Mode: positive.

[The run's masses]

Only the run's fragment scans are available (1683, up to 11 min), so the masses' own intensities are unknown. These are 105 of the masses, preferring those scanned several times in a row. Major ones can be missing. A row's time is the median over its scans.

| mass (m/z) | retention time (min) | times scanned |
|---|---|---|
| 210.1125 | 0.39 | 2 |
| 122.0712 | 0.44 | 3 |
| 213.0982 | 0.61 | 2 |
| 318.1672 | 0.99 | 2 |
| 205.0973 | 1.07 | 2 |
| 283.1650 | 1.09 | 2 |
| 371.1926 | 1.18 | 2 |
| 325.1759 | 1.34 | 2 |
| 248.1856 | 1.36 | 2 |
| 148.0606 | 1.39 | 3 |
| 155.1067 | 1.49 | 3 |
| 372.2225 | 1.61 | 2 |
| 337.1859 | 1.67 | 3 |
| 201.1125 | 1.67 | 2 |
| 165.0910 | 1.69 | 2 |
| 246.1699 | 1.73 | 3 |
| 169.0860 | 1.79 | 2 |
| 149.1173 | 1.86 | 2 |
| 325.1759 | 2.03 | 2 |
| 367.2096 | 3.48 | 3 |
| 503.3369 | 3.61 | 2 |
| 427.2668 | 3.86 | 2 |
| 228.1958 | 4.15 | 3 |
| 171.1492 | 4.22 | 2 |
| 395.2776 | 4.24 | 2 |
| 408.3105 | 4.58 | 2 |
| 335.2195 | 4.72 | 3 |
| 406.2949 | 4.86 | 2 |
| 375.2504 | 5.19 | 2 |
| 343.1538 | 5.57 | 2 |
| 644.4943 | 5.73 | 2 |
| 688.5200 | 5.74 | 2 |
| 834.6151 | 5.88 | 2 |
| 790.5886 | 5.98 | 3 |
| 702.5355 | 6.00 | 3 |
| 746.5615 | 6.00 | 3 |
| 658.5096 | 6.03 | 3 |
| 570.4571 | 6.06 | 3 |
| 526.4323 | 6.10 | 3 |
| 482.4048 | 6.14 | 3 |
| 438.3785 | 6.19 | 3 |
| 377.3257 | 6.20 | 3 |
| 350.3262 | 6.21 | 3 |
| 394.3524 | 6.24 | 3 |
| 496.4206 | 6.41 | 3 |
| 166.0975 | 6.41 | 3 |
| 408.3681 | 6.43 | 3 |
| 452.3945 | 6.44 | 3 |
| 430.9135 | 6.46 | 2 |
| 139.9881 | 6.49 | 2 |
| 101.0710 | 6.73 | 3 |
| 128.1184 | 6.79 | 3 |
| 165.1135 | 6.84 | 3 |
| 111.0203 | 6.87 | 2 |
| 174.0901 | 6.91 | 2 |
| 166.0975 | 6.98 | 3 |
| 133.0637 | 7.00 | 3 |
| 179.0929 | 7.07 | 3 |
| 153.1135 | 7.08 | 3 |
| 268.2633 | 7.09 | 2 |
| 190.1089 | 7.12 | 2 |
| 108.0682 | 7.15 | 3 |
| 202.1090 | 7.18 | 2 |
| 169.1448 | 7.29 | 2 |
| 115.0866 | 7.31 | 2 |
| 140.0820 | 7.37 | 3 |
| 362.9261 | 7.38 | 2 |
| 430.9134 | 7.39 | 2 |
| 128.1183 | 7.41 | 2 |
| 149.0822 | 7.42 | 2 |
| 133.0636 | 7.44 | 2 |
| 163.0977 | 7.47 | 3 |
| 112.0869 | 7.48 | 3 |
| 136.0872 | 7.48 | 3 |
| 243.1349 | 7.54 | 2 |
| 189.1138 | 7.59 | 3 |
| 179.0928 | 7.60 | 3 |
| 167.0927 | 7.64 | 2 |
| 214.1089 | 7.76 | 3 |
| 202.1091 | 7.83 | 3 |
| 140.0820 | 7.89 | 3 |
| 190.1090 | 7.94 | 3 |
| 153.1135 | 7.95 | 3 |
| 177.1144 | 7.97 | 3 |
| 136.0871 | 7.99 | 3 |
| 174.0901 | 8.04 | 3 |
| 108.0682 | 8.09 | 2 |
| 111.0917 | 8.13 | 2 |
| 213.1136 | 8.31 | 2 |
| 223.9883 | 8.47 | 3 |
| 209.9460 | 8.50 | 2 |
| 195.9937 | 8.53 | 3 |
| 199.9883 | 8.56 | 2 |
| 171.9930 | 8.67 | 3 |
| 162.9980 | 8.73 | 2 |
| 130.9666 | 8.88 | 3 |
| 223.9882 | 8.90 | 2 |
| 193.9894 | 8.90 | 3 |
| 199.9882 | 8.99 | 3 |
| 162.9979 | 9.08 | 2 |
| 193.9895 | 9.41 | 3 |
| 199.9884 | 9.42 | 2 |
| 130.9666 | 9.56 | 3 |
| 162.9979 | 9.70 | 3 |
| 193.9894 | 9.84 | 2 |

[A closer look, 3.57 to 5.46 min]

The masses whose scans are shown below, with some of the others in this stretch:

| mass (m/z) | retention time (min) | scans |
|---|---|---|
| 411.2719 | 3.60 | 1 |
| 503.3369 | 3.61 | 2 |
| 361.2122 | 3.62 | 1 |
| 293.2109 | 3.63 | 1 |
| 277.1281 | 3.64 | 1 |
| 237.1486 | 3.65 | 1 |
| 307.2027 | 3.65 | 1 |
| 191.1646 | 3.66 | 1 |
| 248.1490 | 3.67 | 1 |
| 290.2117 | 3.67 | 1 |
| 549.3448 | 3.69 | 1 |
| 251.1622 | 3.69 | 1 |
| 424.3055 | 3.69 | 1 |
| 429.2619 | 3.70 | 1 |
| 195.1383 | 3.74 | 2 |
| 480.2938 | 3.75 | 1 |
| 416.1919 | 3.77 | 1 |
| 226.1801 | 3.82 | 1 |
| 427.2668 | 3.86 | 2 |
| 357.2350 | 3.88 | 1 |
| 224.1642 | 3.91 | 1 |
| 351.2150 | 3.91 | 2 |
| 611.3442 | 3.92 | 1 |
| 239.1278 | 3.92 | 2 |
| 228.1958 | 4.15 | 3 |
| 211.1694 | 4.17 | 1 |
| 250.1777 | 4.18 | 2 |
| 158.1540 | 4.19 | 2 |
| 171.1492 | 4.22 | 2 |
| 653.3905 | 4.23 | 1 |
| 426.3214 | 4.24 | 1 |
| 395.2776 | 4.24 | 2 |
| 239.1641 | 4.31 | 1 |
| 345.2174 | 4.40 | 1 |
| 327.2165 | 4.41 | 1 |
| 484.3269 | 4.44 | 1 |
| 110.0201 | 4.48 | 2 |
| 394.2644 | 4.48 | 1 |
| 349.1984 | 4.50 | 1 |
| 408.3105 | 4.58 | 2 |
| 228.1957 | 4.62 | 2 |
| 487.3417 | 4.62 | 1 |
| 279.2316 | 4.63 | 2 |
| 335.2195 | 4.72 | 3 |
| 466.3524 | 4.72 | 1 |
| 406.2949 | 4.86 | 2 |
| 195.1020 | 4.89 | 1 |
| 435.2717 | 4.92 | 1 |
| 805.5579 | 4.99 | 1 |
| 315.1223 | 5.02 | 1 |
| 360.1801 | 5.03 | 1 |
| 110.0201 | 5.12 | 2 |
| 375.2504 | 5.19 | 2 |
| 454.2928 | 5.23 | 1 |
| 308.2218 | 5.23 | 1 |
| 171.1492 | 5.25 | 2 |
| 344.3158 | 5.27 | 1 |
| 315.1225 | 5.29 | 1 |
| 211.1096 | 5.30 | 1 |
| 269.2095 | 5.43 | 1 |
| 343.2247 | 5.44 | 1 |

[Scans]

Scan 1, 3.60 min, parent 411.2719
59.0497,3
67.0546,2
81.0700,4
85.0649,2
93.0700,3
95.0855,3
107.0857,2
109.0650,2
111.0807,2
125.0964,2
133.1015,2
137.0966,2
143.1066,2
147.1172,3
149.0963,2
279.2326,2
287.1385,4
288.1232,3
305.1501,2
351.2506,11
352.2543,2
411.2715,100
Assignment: Losses from the precursor: C2H4O2 to 351.2506. Small ions: 149.0963 C10H13O+, 147.1172 C11H15+, 143.1066 C8H15O2+, 137.0966 C9H13O+, 133.1015 C10H13+, 125.0964 C8H13O+, 111.0807 C7H11O+, 109.0650 C7H9O+, 107.0857 C8H11+, 95.0855 C7H11+, 93.0700 C7H9+, 85.0649 C5H9O+, 81.0700 C6H9+, 67.0546 C5H7+.

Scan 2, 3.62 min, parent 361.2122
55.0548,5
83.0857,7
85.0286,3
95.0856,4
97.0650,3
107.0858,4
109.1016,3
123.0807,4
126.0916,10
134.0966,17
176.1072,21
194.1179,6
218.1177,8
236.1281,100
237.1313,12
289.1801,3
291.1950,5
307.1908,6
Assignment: Best ion formula, uncertain: C20H29N2O4+. This scan alone may not settle the call.
Peaks:
- 307.1908 = C18H27O4+ (loss of C2H2N2)
- 291.1950 = C18H27O3+ (loss of C2H2N2O)
- 236.1281 = C13H18NO3+ (loss of C7H11NO)
- 218.1177 = C13H16NO2+ (loss of C7H13NO2)
- 194.1179 = C11H16NO2+ (loss of C9H13NO2)
- 176.1072 = C11H14NO+ (loss of C9H15NO3)
- 134.0966 = C9H12N+
- 126.0916 = C7H12NO+
- 83.0857 = C6H11+
- 55.0548 = C4H7+

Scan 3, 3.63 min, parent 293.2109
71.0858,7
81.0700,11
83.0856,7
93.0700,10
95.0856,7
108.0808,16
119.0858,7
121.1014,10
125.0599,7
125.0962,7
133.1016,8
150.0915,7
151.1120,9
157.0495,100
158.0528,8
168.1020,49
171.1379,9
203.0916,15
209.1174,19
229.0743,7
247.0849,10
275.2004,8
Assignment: Composition C18H29O3+; not identified further. This scan alone may not settle the call. Much of the strong signal is not assigned to this ion.

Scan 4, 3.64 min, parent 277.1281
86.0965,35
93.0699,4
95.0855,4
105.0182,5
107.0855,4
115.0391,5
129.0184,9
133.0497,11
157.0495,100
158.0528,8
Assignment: Small ions: 157.0495 C7H9O4+, 133.0497 C5H9O4+, 129.0184 C5H5O4+, 86.0965 C5H12N+.

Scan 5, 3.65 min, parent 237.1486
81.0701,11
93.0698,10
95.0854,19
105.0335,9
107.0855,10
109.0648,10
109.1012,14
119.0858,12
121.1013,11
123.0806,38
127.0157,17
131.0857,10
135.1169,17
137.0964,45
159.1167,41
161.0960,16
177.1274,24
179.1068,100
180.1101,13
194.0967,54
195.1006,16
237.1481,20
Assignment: Likely formula C14H20O3 ([M+H]+, ion C14H21O3+).
Chance of each structure for C14H20O3 [M+H]+:
- CC(=O)C=C(C)C12OOC(C=C1C)CC2(C)C 0.47
- CC(=O)C=C(C)C12OC1(C)C1OC1CC2(C)C 0.12
- 4-[5-(4-oxopentan-2-yl)furan-2-yl]pentan-2-one, CC(=O)CC(C)c1ccc(C(C)CC(C)=O)o1 0.10
- other 0.31
Peaks:
- 237.1481 = C14H21O3+ (precursor)
- 179.1068 = C11H15O2+ (loss of C3H6O)
- 177.1274 = C12H17O+ (loss of C2H4O2)
- 161.0960 = C11H13O+ (loss of C3H8O2)
- 159.1167 = C12H15+ (loss of C2H6O3)
- 137.0964 = C9H13O+ (loss of C5H8O2)
- 135.1169 = C10H15+ (loss of C4H6O3)
- 131.0857 = C10H11+ (loss of C4H10O3)
- 123.0806 = C8H11O+ (loss of C6H10O2)
- 121.1013 = C9H13+ (loss of C5H8O3)
- 119.0858 = C9H11+ (loss of C5H10O3)
- 109.1012 = C8H13+ (loss of C6H8O3)
- 109.0648 = C7H9O+ (loss of C7H12O2)
- 107.0855 = C8H11+ (loss of C6H10O3)
- 105.0335 = C7H5O+ (loss of C7H16O2)
- 95.0854 = C7H11+ (loss of C7H10O3)
- 93.0698 = C7H9+ (loss of C7H12O3)
- 81.0701 = C6H9+ (loss of C8H12O3)

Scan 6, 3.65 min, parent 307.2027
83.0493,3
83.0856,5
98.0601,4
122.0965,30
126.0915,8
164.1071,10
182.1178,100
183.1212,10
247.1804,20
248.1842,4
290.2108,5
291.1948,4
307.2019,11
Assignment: Best ion formula, uncertain: C17H27N2O3+.
Peaks:
- 307.2019 = C17H27N2O3+ (precursor)
- 247.1804 = C15H23N2O+ (loss of C2H4O2)
- 182.1178 = C10H16NO2+ (loss of C7H11NO)
- 164.1071 = C10H14NO+ (loss of C7H13NO2)
- 126.0915 = C7H12NO+ (loss of C10H15NO2)
- 122.0965 = C8H12N+ (loss of C9H15NO3)
- 98.0601 = C5H8NO+
- 83.0856 = C6H11+

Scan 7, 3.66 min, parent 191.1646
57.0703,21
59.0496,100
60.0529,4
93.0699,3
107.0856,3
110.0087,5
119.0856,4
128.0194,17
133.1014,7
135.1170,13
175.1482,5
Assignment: Likely formula C10H22O3 ([M+H]+, ion C10H23O3+). Likely class: Organooxygen compounds.
Chance of each structure for C10H22O3 [M+H]+:
- 1-(1-butoxypropan-2-yloxy)propan-2-ol, CCCCOCC(C)OCC(C)O 0.17
- other 0.83
Peaks:
- 59.0496 = C3H7O+ (loss of C7H16O2)
- 57.0703 = C4H9+ (loss of C6H14O3)

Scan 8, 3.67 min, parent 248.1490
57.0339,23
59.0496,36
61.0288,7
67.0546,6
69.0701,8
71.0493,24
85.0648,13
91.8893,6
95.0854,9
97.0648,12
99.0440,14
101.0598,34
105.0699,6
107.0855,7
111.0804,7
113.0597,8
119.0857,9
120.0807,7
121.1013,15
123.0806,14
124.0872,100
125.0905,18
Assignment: Likely formula C11H18O5 ([M+NH4]+, ion C11H22NO5+). This scan alone may not settle the call.
Peaks:
- 123.0806 = C8H11O+
- 121.1013 = C9H13+
- 119.0857 = C9H11+
- 113.0597 = C6H9O2+ (loss of C5H13NO3)
- 111.0804 = C7H11O+ (loss of C4H11NO4)
- 107.0855 = C8H11+
- 105.0699 = C8H9+
- 101.0598 = C5H9O2+ (loss of C6H13NO3)
- 99.0440 = C5H7O2+ (loss of C6H15NO3)
- 97.0648 = C6H9O+ (loss of C5H13NO4)
- 95.0854 = C7H11+ (loss of C4H11NO5)
- 85.0648 = C5H9O+ (loss of C6H13NO4)
- 71.0493 = C4H7O+ (loss of C7H15NO4)
- 69.0701 = C5H9+ (loss of C6H13NO5)
- 67.0546 = C5H7+ (loss of C6H15NO5)
- 61.0288 = C2H5O2+ (loss of C9H17NO3)
- 59.0496 = C3H7O+ (loss of C8H15NO4)
- 57.0339 = C3H5O+ (loss of C8H17NO4)

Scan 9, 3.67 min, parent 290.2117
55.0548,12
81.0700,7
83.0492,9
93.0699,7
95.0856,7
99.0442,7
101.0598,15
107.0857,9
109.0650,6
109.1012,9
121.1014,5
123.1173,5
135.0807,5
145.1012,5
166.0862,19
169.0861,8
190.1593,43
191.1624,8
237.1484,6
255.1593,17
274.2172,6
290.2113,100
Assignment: Best ion formula, uncertain: C18H28NO2+.
Peaks:
- 290.2113 = C18H28NO2+ (precursor)
- 190.1593 = C13H20N+ (loss of C5H8O2)
- 166.0862 = C9H12NO2+ (loss of C9H16)
- 145.1012 = C11H13+ (loss of C7H15NO2)
- 135.0807 = C9H11O+ (loss of C9H17NO)
- 123.1173 = C9H15+ (loss of C9H13NO2)
- 121.1014 = C9H13+ (loss of C9H15NO2)
- 109.1012 = C8H13+ (loss of C10H15NO2)
- 109.0650 = C7H9O+ (loss of C11H19NO)
- 107.0857 = C8H11+ (loss of C10H17NO2)
- 101.0598 = C5H9O2+ (loss of C13H19N)
- 99.0442 = C5H7O2+ (loss of C13H21N)
- 95.0856 = C7H11+ (loss of C11H17NO2)
- 93.0699 = C7H9+ (loss of C11H19NO2)
- 83.0492 = C5H7O+
- 81.0700 = C6H9+
- 55.0548 = C4H7+

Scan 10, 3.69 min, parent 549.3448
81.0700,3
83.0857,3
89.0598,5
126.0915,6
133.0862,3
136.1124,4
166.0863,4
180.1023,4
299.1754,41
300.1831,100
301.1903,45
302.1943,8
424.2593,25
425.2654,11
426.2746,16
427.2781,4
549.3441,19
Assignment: Likely formula C32H44N4O4 ([M+H]+, ion C32H45N4O4+). Likely class: Tetrapyrroles and derivatives. This scan alone may not settle the call.
Peaks:
- 549.3441 = C32H45N4O4+ (precursor)
- 426.2746 = C25H36N3O3+ (loss of C7H9NO)
- 424.2593 = C25H34N3O3+ (loss of C7H11NO)
- 301.1903 = C18H25N2O2+
- 300.1831 = C18H24N2O2+•
- 299.1754 = C18H23N2O2+
- 126.0915 = C7H12NO+

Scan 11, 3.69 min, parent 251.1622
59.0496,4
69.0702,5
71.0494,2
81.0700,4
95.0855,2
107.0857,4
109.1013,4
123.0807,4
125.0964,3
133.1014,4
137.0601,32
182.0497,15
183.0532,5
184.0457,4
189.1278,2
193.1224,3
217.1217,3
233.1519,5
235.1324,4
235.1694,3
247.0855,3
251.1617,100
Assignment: Best ion formula, uncertain: C13H24NaO3+. This scan alone may not settle the call.

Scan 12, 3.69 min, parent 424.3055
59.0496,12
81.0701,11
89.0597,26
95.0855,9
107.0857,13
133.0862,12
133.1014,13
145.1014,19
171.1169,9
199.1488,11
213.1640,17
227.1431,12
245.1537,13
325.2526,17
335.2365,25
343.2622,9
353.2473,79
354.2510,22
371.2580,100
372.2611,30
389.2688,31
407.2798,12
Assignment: Likely 3-alpha-7-beta-12-keto, CC(CCC(=O)O)C1CCC2C3C(O)CC4CC(O)CCC4(C)C3CC(=O)C12C or a close isomer (C24H38O5, [M+NH4]+). Likely class: Steroids and steroid derivatives.
Chance of each structure for C24H38O5 [M+NH4]+:
- 3-alpha-7-beta-12-keto, CC(CCC(=O)O)C1CCC2C3C(O)CC4CC(O)CCC4(C)C3CC(=O)C12C 0.45
- CC(CCC(=O)O)C1CCC2C3C(=O)C(O)C4CC(O)CCC4(C)C3CCC12C 0.05
- 3alpha,12beta-Dihydroxy-11-oxo-5beta-cholan-24-oic Acid, CC(CCC(=O)O)C1CCC2C3CCC4CC(O)CCC4(C)C3C(=O)C(O)C12C 0.04
- CC(CCC(=O)O)C1CCC2C3OC(=O)CC4CC(O)CCC4(C)C3CCC12C 0.03
- CC(CCC(=O)O)C1CC(=O)C2C3CCC4CC(O)CCC4(C)C3CC(O)C12C 0.03
- other 0.40
Peaks:
- 407.2798 = C24H39O5+ (loss of NH3)
- 389.2688 = C24H37O4+ (loss of H2O + NH3)
- 371.2580 = C24H35O3+ (loss of 2 H2O + NH3)
- 353.2473 = C24H33O2+
- 335.2365 = C24H31O+
- 325.2526 = C23H33O+
- 227.1431 = C16H19O+
- 213.1640 = C16H21+
- 199.1488 = C15H19+
- 171.1169 = C13H15+
- 145.1014 = C11H13+
- 133.1014 = C10H13+
- 107.0857 = C8H11+
- 95.0855 = C7H11+
- 81.0701 = C6H9+
- 59.0496 = C3H7O+

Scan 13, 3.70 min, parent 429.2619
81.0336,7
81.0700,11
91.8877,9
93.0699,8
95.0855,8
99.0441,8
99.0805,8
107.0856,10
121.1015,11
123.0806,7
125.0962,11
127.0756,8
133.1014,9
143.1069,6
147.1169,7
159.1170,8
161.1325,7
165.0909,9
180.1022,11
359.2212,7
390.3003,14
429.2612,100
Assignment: Comes out with scan 12, and together they fit one molecule, C24H38O5, as [M+NH4]+ there and [M+Na]+ here. So this ion is probably C24H38NaO5+.
Peaks:
- 429.2612 = C24H38NaO5+ (precursor)
- 359.2212 = C22H31O4+
- 165.0909 = C10H13O2+
- 161.1325 = C12H17+
- 159.1170 = C12H15+
- 147.1169 = C11H15+
- 143.1069 = C8H15O2+
- 133.1014 = C10H13+
- 127.0756 = C7H11O2+
- 125.0962 = C8H13O+
- 123.0806 = C8H11O+
- 121.1015 = C9H13+
- 107.0856 = C8H11+
- 99.0805 = C6H11O+
- 99.0441 = C5H7O2+
- 95.0855 = C7H11+
- 93.0699 = C7H9+
- 81.0700 = C6H9+
- 81.0336 = C5H5O+

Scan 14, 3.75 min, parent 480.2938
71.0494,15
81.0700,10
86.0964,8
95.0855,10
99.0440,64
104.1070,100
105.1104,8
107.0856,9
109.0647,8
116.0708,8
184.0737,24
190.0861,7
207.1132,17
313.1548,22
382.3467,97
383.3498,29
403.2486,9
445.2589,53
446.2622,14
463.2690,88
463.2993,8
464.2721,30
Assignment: Best ion formula, uncertain: C26H42NO7+. This scan alone may not settle the call.
Peaks:
- 463.2690 = C26H39O7+ (loss of NH3)
- 445.2589 = C26H37O6+ (loss of H2O + NH3)
- 403.2486 = C24H35O5+ (loss of C2H7NO2)
- 190.0861 = C11H12NO2+
- 109.0647 = C7H9O+
- 107.0856 = C8H11+
- 99.0440 = C5H7O2+
- 95.0855 = C7H11+
- 81.0700 = C6H9+
- 71.0494 = C4H7O+

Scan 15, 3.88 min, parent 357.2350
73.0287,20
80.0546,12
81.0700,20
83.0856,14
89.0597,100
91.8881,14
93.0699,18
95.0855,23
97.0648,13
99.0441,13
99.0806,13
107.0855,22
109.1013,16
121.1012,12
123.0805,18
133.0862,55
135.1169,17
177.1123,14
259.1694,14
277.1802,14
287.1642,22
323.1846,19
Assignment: Small ions: 135.1169 C10H15+, 133.0862 C6H13O3+, 123.0805 C8H11O+, 121.1012 C9H13+, 109.1013 C8H13+, 107.0855 C8H11+, 99.0806 C6H11O+, 99.0441 C5H7O2+, 97.0648 C6H9O+, 95.0855 C7H11+, 93.0699 C7H9+, 89.0597 C4H9O2+, 83.0856 C6H11+, 81.0700 C6H9+, 73.0287 C3H5O2+.

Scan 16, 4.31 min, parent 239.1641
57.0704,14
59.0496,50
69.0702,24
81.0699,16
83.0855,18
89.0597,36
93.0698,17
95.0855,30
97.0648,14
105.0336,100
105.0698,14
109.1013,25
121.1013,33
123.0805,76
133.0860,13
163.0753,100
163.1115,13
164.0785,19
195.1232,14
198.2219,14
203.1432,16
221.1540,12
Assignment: Best ion formula, uncertain: C14H23O3+.
Chance of each structure for C14H22O3 [M+H]+:
- 2-[(3S,4R)-4-methyl-2-oxo-3-(3-oxobutyl)cyclohexyl]propanal, CC(=O)CCC1C(=O)C(C(C)C=O)CCC1C 0.10
- 2,6-dimethyl-2,6-bis(2-oxopropyl)cyclohexan-1-one, CC(=O)CC1(C)CCCC(C)(CC(C)=O)C1=O 0.06
- other 0.84
Peaks:
- 221.1540 = C14H21O2+ (loss of H2O)
- 203.1432 = C14H19O+ (loss of 2 H2O)
- 163.1115 = C11H15O+ (loss of C3H8O2)
- 123.0805 = C8H11O+ (loss of C6H12O2)
- 121.1013 = C9H13+ (loss of C5H10O3)
- 109.1013 = C8H13+ (loss of C6H10O3)
- 105.0698 = C8H9+ (loss of C6H14O3)
- 105.0336 = C7H5O+
- 97.0648 = C6H9O+ (loss of C8H14O2)
- 95.0855 = C7H11+ (loss of C7H12O3)
- 93.0698 = C7H9+ (loss of C7H14O3)
- 83.0855 = C6H11+ (loss of C8H12O3)
- 81.0699 = C6H9+ (loss of C8H14O3)
- 69.0702 = C5H9+ (loss of C9H14O3)
- 59.0496 = C3H7O+ (loss of C11H16O2)
- 57.0704 = C4H9+ (loss of C10H14O3)

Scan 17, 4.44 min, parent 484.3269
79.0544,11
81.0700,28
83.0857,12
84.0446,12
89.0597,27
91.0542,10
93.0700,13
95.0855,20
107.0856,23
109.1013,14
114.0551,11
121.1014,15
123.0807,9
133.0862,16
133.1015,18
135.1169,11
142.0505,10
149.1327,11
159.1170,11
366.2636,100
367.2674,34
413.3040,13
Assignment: Best ion formula, uncertain: C26H46NO7+.
Peaks:
- 366.2636 = C21H36NO4+ (loss of C5H10O3)
- 159.1170 = C12H15+
- 149.1327 = C11H17+
- 142.0505 = C6H8NO3+
- 135.1169 = C10H15+
- 133.1015 = C10H13+
- 123.0807 = C8H11O+
- 121.1014 = C9H13+
- 114.0551 = C5H8NO2+
- 109.1013 = C8H13+
- 107.0856 = C8H11+
- 95.0855 = C7H11+
- 93.0700 = C7H9+
- 91.0542 = C7H7+
- 84.0446 = C4H6NO+
- 83.0857 = C6H11+
- 81.0700 = C6H9+
- 79.0544 = C6H7+

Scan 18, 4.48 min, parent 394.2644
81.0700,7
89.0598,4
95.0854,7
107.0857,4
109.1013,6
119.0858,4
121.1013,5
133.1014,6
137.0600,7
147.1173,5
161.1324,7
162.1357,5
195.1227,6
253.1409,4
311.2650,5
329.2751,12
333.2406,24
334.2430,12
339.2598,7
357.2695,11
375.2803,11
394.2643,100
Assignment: Small ions: 161.1324 C12H17+, 147.1173 C11H15+, 137.0600 C8H9O2+, 133.1014 C10H13+, 121.1013 C9H13+, 119.0858 C9H11+, 109.1013 C8H13+, 107.0857 C8H11+, 95.0854 C7H11+, 89.0598 C4H9O2+, 81.0700 C6H9+.

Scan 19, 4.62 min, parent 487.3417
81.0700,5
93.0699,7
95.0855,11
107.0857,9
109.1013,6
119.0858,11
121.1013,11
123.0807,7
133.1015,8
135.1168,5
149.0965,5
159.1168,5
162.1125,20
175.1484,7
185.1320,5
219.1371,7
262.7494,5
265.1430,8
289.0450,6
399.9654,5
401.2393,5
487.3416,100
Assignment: Likely formula C30H46O5 ([M+H]+, ion C30H47O5+). Likely class: Prenol lipids.
Peaks:
- 487.3416 = C30H47O5+ (precursor)
- 265.1430 = C15H21O4+
- 219.1371 = C14H19O2+
- 185.1320 = C14H17+
- 175.1484 = C13H19+
- 159.1168 = C12H15+
- 149.0965 = C10H13O+
- 135.1168 = C10H15+
- 133.1015 = C10H13+
- 123.0807 = C8H11O+
- 121.1013 = C9H13+
- 119.0858 = C9H11+
- 109.1013 = C8H13+
- 107.0857 = C8H11+
- 95.0855 = C7H11+
- 93.0699 = C7H9+
- 81.0700 = C6H9+

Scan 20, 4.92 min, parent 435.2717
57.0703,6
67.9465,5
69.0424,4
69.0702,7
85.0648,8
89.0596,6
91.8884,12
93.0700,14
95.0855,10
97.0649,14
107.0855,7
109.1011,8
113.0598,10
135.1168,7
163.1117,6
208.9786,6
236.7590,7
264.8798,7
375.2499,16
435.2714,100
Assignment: Best ion formula, uncertain: C23H40NaO6+.
Chance of each structure for C23H40O6 [M+Na]+:
- CCCCCCC(O)CC=CCCCCCCC(C(=O)OC)=C(O)C(=O)OCC 0.11
- other 0.89
Peaks:
- 435.2714 = C23H40NaO6+ (precursor)
- 375.2499 = C21H36NaO4+ (loss of C2H4O2)
- 163.1117 = C11H15O+
- 135.1168 = C10H15+
- 113.0598 = C6H9O2+
- 109.1011 = C8H13+
- 107.0855 = C8H11+
- 97.0649 = C6H9O+
- 95.0855 = C7H11+
- 93.0700 = C7H9+
- 85.0648 = C5H9O+
- 69.0702 = C5H9+
- 57.0703 = C4H9+

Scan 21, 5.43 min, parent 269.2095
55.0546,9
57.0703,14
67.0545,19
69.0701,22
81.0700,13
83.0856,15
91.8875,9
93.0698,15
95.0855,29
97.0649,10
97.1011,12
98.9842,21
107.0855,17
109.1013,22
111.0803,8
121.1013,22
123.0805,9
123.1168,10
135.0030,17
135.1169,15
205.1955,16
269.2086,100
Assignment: Likely formula C14H30O3 ([M+Na]+, ion C14H30NaO3+). This ion alone may not settle the call.
Peaks:
- 269.2086 = C14H30NaO3+ (precursor)
- 135.1169 = C10H15+
- 123.1168 = C9H15+
- 121.1013 = C9H13+
- 111.0803 = C7H11O+
- 109.1013 = C8H13+
- 107.0855 = C8H11+
- 97.1011 = C7H13+
- 97.0649 = C6H9O+
- 95.0855 = C7H11+
- 93.0698 = C7H9+
- 83.0856 = C6H11+
- 81.0700 = C6H9+
- 69.0701 = C5H9+
- 67.0545 = C5H7+
- 57.0703 = C4H9+
- 55.0546 = C4H7+

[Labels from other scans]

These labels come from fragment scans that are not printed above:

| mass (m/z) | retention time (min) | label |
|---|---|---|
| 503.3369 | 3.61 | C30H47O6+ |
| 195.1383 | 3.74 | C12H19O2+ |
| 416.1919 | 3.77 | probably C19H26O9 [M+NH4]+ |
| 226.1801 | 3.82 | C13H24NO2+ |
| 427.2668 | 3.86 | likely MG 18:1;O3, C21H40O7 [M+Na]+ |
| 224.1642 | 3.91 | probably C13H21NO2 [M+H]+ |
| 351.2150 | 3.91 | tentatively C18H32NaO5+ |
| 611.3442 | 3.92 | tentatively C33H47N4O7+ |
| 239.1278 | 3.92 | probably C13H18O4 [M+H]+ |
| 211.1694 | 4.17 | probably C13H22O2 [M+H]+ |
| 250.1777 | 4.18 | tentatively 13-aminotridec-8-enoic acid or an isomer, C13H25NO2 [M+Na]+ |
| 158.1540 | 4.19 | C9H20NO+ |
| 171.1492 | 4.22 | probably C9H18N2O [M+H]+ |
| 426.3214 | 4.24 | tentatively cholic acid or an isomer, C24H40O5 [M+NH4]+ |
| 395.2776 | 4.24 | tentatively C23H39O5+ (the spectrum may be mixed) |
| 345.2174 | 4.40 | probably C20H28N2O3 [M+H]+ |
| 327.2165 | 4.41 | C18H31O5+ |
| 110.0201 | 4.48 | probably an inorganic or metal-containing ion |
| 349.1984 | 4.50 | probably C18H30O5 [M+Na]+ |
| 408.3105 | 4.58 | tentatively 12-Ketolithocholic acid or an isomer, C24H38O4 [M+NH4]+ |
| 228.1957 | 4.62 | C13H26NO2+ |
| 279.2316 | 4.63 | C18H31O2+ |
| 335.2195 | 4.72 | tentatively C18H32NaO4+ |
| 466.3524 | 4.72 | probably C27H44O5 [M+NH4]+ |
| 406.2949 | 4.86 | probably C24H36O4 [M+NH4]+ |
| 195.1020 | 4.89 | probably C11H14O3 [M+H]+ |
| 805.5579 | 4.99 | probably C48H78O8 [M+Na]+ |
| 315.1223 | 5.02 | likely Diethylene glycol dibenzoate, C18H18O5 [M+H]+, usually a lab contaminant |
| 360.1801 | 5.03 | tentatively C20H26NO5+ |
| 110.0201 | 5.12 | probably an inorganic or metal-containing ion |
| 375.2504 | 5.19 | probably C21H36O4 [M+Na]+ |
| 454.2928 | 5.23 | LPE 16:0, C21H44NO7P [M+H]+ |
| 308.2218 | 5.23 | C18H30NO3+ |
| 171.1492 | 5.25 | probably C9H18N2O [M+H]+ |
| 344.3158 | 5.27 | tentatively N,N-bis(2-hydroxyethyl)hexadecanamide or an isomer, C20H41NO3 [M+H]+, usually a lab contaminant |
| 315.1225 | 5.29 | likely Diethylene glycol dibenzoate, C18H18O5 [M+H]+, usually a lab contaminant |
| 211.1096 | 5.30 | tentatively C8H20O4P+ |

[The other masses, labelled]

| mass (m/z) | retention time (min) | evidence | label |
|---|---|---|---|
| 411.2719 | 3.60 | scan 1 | no label |
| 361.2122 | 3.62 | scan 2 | tentatively C20H29N2O4+ |
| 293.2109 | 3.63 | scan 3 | probably C18H29O3+ (the spectrum may be mixed) |
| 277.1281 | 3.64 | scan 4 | no label |
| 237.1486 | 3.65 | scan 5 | probably C14H20O3 [M+H]+ |
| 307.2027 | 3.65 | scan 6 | tentatively C17H27N2O3+ |
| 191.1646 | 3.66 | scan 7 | probably C10H22O3 [M+H]+ |
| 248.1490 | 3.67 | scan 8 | probably C11H18O5 [M+NH4]+ |
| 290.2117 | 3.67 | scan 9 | tentatively C18H28NO2+ |
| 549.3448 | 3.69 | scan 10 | probably C32H44N4O4 [M+H]+ |
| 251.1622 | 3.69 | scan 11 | tentatively C13H24NaO3+ |
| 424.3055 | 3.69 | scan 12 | likely 3-alpha-7-beta-12-keto or an isomer, C24H38O5 [M+NH4]+ |
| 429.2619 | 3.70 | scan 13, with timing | probably [M+Na]+ of the molecule that gives 424.3055 (likely 3-alpha-7-beta-12-keto or an isomer) |
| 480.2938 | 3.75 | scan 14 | tentatively C26H42NO7+ |
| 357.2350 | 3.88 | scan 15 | no label |
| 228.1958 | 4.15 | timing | probably [M+H]+ of the molecule that gives 250.1777 (tentatively 13-aminotridec-8-enoic acid or an isomer) |
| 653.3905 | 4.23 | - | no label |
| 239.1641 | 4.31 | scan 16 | tentatively C14H23O3+ |
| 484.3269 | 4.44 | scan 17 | tentatively C26H46NO7+ |
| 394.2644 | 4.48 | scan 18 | no label |
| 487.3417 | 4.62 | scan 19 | probably C30H46O5 [M+H]+ |
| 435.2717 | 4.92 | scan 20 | tentatively C23H40NaO6+ |
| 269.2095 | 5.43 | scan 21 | probably C14H30O3 [M+Na]+ |
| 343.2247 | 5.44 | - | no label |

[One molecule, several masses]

- At 3.69 min, 2 masses probably come from one molecule, likely 3-alpha-7-beta-12-keto or an isomer (C24H38O5): 424.3055 [M+NH4]+ and 429.2619 [M+Na]+.
- At 4.18 min, 2 masses probably come from one molecule, tentatively 13-aminotridec-8-enoic acid or an isomer (C13H25NO2): 250.1777 [M+Na]+ and 228.1958 [M+H]+.